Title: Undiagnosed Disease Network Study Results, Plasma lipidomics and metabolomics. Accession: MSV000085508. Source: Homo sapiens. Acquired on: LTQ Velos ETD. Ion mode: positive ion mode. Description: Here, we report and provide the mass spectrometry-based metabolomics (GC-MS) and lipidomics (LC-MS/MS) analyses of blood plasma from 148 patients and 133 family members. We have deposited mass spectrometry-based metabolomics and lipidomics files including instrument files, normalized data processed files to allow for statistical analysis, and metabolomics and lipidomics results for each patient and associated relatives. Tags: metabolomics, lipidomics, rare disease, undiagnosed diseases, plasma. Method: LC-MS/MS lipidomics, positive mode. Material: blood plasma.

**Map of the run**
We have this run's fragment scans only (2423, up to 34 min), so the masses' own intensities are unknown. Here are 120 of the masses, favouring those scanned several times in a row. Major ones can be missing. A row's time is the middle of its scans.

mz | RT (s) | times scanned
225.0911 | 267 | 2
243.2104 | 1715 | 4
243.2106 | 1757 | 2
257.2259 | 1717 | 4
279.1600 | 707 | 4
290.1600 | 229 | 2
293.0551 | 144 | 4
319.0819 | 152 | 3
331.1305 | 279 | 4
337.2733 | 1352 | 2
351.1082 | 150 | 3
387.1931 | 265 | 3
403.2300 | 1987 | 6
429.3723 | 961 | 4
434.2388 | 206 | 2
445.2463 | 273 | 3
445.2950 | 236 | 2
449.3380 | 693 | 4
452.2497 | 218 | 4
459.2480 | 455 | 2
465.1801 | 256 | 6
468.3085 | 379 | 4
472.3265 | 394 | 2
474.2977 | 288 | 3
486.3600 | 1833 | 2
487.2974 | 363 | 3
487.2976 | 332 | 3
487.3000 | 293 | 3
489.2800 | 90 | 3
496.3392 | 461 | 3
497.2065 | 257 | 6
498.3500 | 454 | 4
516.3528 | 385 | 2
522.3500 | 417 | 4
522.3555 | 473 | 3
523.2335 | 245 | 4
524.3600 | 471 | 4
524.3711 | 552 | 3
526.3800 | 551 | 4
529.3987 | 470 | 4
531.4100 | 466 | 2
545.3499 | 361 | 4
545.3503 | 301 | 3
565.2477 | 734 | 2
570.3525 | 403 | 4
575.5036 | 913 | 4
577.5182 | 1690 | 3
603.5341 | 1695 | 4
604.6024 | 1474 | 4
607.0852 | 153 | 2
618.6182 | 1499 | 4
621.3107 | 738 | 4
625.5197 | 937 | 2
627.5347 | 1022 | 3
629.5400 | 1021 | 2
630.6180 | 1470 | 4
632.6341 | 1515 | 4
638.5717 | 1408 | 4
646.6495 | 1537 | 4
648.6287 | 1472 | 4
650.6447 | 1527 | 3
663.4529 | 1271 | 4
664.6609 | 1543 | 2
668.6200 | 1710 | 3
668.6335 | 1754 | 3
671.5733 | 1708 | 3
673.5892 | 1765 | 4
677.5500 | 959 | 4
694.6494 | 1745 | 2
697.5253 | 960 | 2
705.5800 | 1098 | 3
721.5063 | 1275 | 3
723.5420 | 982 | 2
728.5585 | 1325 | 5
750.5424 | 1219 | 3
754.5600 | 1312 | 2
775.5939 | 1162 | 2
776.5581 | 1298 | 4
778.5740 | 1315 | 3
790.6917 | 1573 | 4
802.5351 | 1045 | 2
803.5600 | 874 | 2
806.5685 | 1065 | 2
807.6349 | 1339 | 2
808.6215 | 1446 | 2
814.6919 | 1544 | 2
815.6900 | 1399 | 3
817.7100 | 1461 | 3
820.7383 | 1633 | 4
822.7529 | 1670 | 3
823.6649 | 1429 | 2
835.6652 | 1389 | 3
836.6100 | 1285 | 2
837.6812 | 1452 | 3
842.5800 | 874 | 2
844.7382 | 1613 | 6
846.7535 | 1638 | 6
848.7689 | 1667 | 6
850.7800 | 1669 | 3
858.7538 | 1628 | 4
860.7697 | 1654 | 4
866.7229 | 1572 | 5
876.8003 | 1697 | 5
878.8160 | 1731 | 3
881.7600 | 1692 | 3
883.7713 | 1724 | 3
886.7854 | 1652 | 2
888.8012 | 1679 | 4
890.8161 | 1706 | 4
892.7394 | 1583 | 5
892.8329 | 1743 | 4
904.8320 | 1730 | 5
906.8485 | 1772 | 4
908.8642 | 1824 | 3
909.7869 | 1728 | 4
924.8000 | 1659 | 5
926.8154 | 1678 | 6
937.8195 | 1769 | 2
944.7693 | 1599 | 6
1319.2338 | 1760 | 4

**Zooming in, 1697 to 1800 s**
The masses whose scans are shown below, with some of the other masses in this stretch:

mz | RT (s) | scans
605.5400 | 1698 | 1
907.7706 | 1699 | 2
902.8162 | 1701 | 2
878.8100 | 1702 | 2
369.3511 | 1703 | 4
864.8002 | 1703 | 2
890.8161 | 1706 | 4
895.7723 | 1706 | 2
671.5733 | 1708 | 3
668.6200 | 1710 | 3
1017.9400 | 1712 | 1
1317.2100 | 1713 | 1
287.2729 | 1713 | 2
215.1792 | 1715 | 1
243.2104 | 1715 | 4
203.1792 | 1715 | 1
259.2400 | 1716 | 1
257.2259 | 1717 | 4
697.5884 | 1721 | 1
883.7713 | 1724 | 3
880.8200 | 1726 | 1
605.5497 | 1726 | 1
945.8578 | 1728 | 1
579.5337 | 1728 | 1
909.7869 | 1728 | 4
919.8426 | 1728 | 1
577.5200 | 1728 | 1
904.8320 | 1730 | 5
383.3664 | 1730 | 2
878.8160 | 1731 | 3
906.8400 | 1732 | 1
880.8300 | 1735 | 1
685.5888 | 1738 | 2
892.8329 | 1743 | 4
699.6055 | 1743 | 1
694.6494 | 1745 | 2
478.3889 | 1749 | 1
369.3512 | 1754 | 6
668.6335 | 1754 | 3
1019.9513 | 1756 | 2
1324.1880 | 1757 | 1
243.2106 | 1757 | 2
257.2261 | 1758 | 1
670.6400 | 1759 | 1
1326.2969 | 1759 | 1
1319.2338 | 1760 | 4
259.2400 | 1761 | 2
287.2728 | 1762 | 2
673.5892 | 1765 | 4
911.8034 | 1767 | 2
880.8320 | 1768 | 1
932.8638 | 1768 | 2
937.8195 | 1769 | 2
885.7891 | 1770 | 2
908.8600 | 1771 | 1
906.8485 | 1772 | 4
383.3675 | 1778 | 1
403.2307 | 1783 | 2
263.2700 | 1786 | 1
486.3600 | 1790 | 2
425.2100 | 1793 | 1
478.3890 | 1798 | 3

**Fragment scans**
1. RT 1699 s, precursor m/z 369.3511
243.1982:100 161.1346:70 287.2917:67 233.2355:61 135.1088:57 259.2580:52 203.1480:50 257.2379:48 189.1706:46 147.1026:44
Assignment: Composition C27H45+; not identified further. A better scan would help confirm this. Much of the strong signal is not assigned to this ion.

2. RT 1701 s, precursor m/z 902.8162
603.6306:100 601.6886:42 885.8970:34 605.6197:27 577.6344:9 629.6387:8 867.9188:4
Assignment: Best ion formula, uncertain: C57H108NO6+. A better scan would help confirm this.

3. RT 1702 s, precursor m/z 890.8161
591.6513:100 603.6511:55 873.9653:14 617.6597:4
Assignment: Best ion formula, uncertain: C56H108NO6+.

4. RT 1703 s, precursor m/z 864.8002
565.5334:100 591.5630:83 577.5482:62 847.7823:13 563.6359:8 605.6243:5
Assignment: Composition C54H106NO6+; not identified further. A better scan would help confirm this.

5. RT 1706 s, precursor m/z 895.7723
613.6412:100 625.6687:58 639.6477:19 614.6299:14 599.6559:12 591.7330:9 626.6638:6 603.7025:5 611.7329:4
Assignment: Composition C56H104NaO6+; not identified further. A better scan would help confirm this.

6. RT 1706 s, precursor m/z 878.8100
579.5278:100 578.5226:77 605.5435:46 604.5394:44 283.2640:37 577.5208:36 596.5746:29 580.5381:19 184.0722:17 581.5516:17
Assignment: Best ion formula, uncertain: C55H106NO6+. What was isolated is the M+2 isotope of that ion.

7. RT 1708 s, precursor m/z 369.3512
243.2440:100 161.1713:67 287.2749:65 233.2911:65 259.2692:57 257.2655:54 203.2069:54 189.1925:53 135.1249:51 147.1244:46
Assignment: Best ion formula, uncertain: C27H45+. A better scan would help confirm this. Much of the strong signal is not assigned to this ion.

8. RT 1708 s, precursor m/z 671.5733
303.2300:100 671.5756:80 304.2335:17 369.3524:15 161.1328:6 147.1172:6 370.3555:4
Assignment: A weak lead: CE 18:2, C45H76O2, [M+Na]+. (p = 0.57).
Fragment ions: 147.1172: C11H15+; 161.1328: C12H17+; 303.2300: C18H32NaO2+; 369.3524: C27H45+; 671.5756: C45H76NaO2+ (precursor)

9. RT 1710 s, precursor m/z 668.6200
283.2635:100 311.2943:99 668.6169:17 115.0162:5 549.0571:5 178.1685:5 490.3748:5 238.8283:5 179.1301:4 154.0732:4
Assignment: Best ion formula, uncertain: C41H82NO5+. A better scan would help confirm this. (p = 0.70).
Fragment ions: 283.2635: C18H35O2+; 311.2943: C20H39O2+; 668.6169: C41H82NO5+ (precursor)

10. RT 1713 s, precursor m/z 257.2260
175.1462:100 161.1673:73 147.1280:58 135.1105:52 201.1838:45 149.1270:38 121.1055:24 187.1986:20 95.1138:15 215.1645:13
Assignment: Composition C19H29+; not identified further. A better scan would help confirm this. Much of the strong signal is not assigned to this ion.

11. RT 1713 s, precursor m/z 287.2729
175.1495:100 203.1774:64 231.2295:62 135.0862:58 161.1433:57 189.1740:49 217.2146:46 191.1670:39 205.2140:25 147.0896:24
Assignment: Composition C21H35+; not identified further. A better scan would help confirm this. Much of the strong signal is not assigned to this ion.

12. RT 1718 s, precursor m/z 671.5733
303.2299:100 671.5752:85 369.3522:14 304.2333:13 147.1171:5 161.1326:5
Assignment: A weak lead: CE 18:2, C45H76O2, [M+Na]+. (p = 0.57).
Fragment ions: 147.1171: C11H15+; 161.1326: C12H17+; 303.2299: C18H32NaO2+; 369.3522: C27H45+; 671.5752: C45H76NaO2+ (precursor)

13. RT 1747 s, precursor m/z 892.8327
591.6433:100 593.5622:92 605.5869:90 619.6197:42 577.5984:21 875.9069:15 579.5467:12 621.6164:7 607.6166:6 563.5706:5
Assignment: Best ion formula, uncertain: C56H110NO6+.
Fragment ions: 591.6433: C41H83O+; 605.5869: C40H77O3+; 621.6164: C41H81O3+

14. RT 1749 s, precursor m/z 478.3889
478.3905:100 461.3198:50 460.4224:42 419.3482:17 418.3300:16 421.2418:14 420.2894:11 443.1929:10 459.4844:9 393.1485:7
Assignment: Best ion formula, uncertain: C29H52NO4+. A better scan would help confirm this.

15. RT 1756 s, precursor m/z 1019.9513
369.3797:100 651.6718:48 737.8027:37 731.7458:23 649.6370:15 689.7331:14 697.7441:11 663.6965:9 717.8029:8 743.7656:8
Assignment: Best ion formula, uncertain: C72H123O2+. A better scan would help confirm this. Much of the strong signal is not assigned to this ion.

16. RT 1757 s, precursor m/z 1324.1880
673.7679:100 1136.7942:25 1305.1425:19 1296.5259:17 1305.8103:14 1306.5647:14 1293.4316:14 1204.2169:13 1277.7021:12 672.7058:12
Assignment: Best ion formula, uncertain: C90H156NaO4+. Another ion of the same compound would help confirm this.

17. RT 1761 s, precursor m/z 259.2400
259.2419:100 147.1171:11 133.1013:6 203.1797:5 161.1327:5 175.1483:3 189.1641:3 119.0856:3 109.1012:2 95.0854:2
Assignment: By mass alone: 109.1012 C8H13+, 95.0854 C7H11+.

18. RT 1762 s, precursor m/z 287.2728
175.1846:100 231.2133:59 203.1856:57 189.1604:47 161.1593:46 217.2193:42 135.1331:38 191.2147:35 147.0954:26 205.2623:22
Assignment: Composition C21H35+; not identified further. A better scan would help confirm this. Much of the strong signal is not assigned to this ion.

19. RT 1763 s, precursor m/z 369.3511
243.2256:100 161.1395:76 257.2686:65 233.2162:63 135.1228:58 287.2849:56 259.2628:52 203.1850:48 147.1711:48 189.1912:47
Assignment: Composition C27H45+; not identified further. A better scan would help confirm this. Much of the strong signal is not assigned to this ion.

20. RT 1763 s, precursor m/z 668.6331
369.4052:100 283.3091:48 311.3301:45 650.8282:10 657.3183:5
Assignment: Best ion formula, uncertain: C45H82NO2+. A better scan would help confirm this. Much of the strong signal is not assigned to this ion.

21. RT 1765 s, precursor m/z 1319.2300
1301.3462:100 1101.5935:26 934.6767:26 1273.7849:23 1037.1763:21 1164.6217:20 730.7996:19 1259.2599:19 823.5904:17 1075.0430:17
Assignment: Best ion formula, uncertain: C90H160NO4+. Another ion of the same compound would help confirm this.

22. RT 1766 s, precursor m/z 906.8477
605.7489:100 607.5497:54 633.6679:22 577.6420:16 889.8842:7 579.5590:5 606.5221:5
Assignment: Best ion formula, uncertain: C57H112NO6+.

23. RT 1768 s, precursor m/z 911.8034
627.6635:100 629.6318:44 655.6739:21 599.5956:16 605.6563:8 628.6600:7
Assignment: Composition C57H108NaO6+; not identified further. A better scan would help confirm this.

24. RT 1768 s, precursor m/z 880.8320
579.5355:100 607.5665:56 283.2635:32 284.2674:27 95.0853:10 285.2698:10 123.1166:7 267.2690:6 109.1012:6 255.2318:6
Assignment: Level 3: TG 52:0 | C55H106O6 | [M+NH4]+.
Fragment ions: 95.0853: C7H11+; 109.1012: C8H13+; 123.1166: C9H15+; 255.2318: C16H31O2+; 267.2690: C18H35O+; 283.2635: C18H35O2+; 579.5355: C37H71O4+; 607.5665: C39H75O4+

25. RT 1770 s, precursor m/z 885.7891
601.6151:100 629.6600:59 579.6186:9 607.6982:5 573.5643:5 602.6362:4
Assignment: Appears at about the same time as scan 24, and together they fit one molecule, C55H106O6, as [M+NH4]+ there and [M+Na]+ here. That would make the ion C55H106NaO6+.

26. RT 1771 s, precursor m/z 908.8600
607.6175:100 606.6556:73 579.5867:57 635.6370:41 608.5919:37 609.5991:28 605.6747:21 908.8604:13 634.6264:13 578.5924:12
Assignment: Best ion formula, uncertain: C57H114NO6+. A better scan would help confirm this.

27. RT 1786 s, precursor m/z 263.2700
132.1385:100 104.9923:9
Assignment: Best ion formula, uncertain: C14H35N2O2+. (p = 0.74).
Fragment ions: 132.1385: C7H18NO+

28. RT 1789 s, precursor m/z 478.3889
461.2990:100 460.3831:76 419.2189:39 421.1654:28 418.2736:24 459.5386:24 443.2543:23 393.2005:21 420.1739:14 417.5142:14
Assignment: Best ion formula, uncertain: C29H52NO4+.

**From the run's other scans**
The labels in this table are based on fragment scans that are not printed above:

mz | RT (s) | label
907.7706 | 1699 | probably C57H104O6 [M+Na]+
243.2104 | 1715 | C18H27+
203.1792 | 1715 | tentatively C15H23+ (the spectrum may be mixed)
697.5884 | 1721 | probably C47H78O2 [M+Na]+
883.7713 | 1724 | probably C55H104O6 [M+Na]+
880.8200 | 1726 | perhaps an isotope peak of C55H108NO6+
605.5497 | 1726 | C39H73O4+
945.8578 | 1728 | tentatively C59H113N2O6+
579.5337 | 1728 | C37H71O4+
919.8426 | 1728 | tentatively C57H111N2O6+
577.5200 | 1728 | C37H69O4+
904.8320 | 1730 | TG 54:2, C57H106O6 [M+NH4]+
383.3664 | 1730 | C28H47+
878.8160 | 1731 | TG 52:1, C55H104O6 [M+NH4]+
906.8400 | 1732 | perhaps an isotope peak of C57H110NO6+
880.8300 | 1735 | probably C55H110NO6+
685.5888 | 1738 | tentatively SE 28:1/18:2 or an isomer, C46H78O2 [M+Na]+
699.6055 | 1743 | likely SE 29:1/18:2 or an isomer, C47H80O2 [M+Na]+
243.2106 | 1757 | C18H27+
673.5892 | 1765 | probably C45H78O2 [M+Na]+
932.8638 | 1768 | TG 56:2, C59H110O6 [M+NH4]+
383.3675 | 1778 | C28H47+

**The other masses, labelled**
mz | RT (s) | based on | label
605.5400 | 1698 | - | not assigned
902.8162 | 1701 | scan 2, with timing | probably [M+NH4]+ of the molecule that gives 907.7706 (C57H104O6)
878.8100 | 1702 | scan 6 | perhaps an isotope peak of C55H106NO6+
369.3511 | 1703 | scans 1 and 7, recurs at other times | probably C27H45+ (the spectrum may be mixed) (perhaps background, or a peak's tail)
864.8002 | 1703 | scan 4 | probably C54H106NO6+
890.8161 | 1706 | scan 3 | tentatively C56H108NO6+
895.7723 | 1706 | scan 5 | probably C56H104NaO6+
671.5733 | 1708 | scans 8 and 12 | tentatively CE 18:2, C45H76O2 [M+Na]+
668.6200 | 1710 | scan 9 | tentatively C41H82NO5+
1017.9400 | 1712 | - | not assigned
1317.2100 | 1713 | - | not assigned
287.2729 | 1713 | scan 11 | probably C21H35+ (the spectrum may be mixed)
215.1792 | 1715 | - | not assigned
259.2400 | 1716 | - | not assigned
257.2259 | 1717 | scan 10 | probably C19H29+ (the spectrum may be mixed)
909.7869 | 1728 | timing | probably [M+Na]+ of the molecule that gives 904.8320 (TG 54:2)
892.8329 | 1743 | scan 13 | tentatively C56H110NO6+
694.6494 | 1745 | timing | probably [M+NH4]+ of the molecule that gives 699.6055 (likely SE 29:1/18:2 or an isomer)
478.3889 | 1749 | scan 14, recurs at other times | tentatively C29H52NO4+ (perhaps background, or a peak's tail)
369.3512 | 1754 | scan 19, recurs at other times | probably C27H45+ (the spectrum may be mixed) (perhaps background, or a peak's tail)
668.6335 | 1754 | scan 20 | tentatively C45H82NO2+ (the spectrum may be mixed)
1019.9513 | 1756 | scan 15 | tentatively C72H123O2+ (the spectrum may be mixed)
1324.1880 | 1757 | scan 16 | tentatively C90H156NaO4+
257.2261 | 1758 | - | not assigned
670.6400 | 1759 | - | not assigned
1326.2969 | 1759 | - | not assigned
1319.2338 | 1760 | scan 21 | tentatively C90H160NO4+
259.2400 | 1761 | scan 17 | not assigned
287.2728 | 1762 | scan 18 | probably C21H35+ (the spectrum may be mixed)
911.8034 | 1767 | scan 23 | probably C57H108NaO6+
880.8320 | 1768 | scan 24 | TG 52:0, C55H106O6 [M+NH4]+
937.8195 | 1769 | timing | probably [M+Na]+ of the molecule that gives 932.8638 (TG 56:2)
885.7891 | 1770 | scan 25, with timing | probably [M+Na]+ of the molecule that gives 880.8320 (TG 52:0)
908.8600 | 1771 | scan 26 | tentatively C57H114NO6+
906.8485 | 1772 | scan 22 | tentatively C57H112NO6+
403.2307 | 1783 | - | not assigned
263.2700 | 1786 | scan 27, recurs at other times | tentatively C14H35N2O2+ (perhaps background, or a peak's tail)
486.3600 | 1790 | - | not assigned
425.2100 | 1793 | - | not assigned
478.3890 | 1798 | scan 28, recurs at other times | tentatively C29H52NO4+ (perhaps background, or a peak's tail)

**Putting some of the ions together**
- At 1699 s, 2 masses probably come from one molecule, C57H104O6: 907.7706 [M+Na]+ and 902.8162 [M+NH4]+.
- At 1730 s, 2 masses probably come from one molecule, TG 54:2 (C57H106O6): 904.8320 [M+NH4]+ and 909.7869 [M+Na]+.
- At 1743 s, 2 masses probably come from one molecule, likely SE 29:1/18:2 or an isomer (C47H80O2): 699.6055 [M+Na]+ and 694.6494 [M+NH4]+.
- At 1768 s, 2 masses probably come from one molecule, TG 52:0 (C55H106O6): 880.8320 [M+NH4]+ and 885.7891 [M+Na]+.
- At 1768 s, 2 masses probably come from one molecule, TG 56:2 (C59H110O6): 932.8638 [M+NH4]+ and 937.8195 [M+Na]+.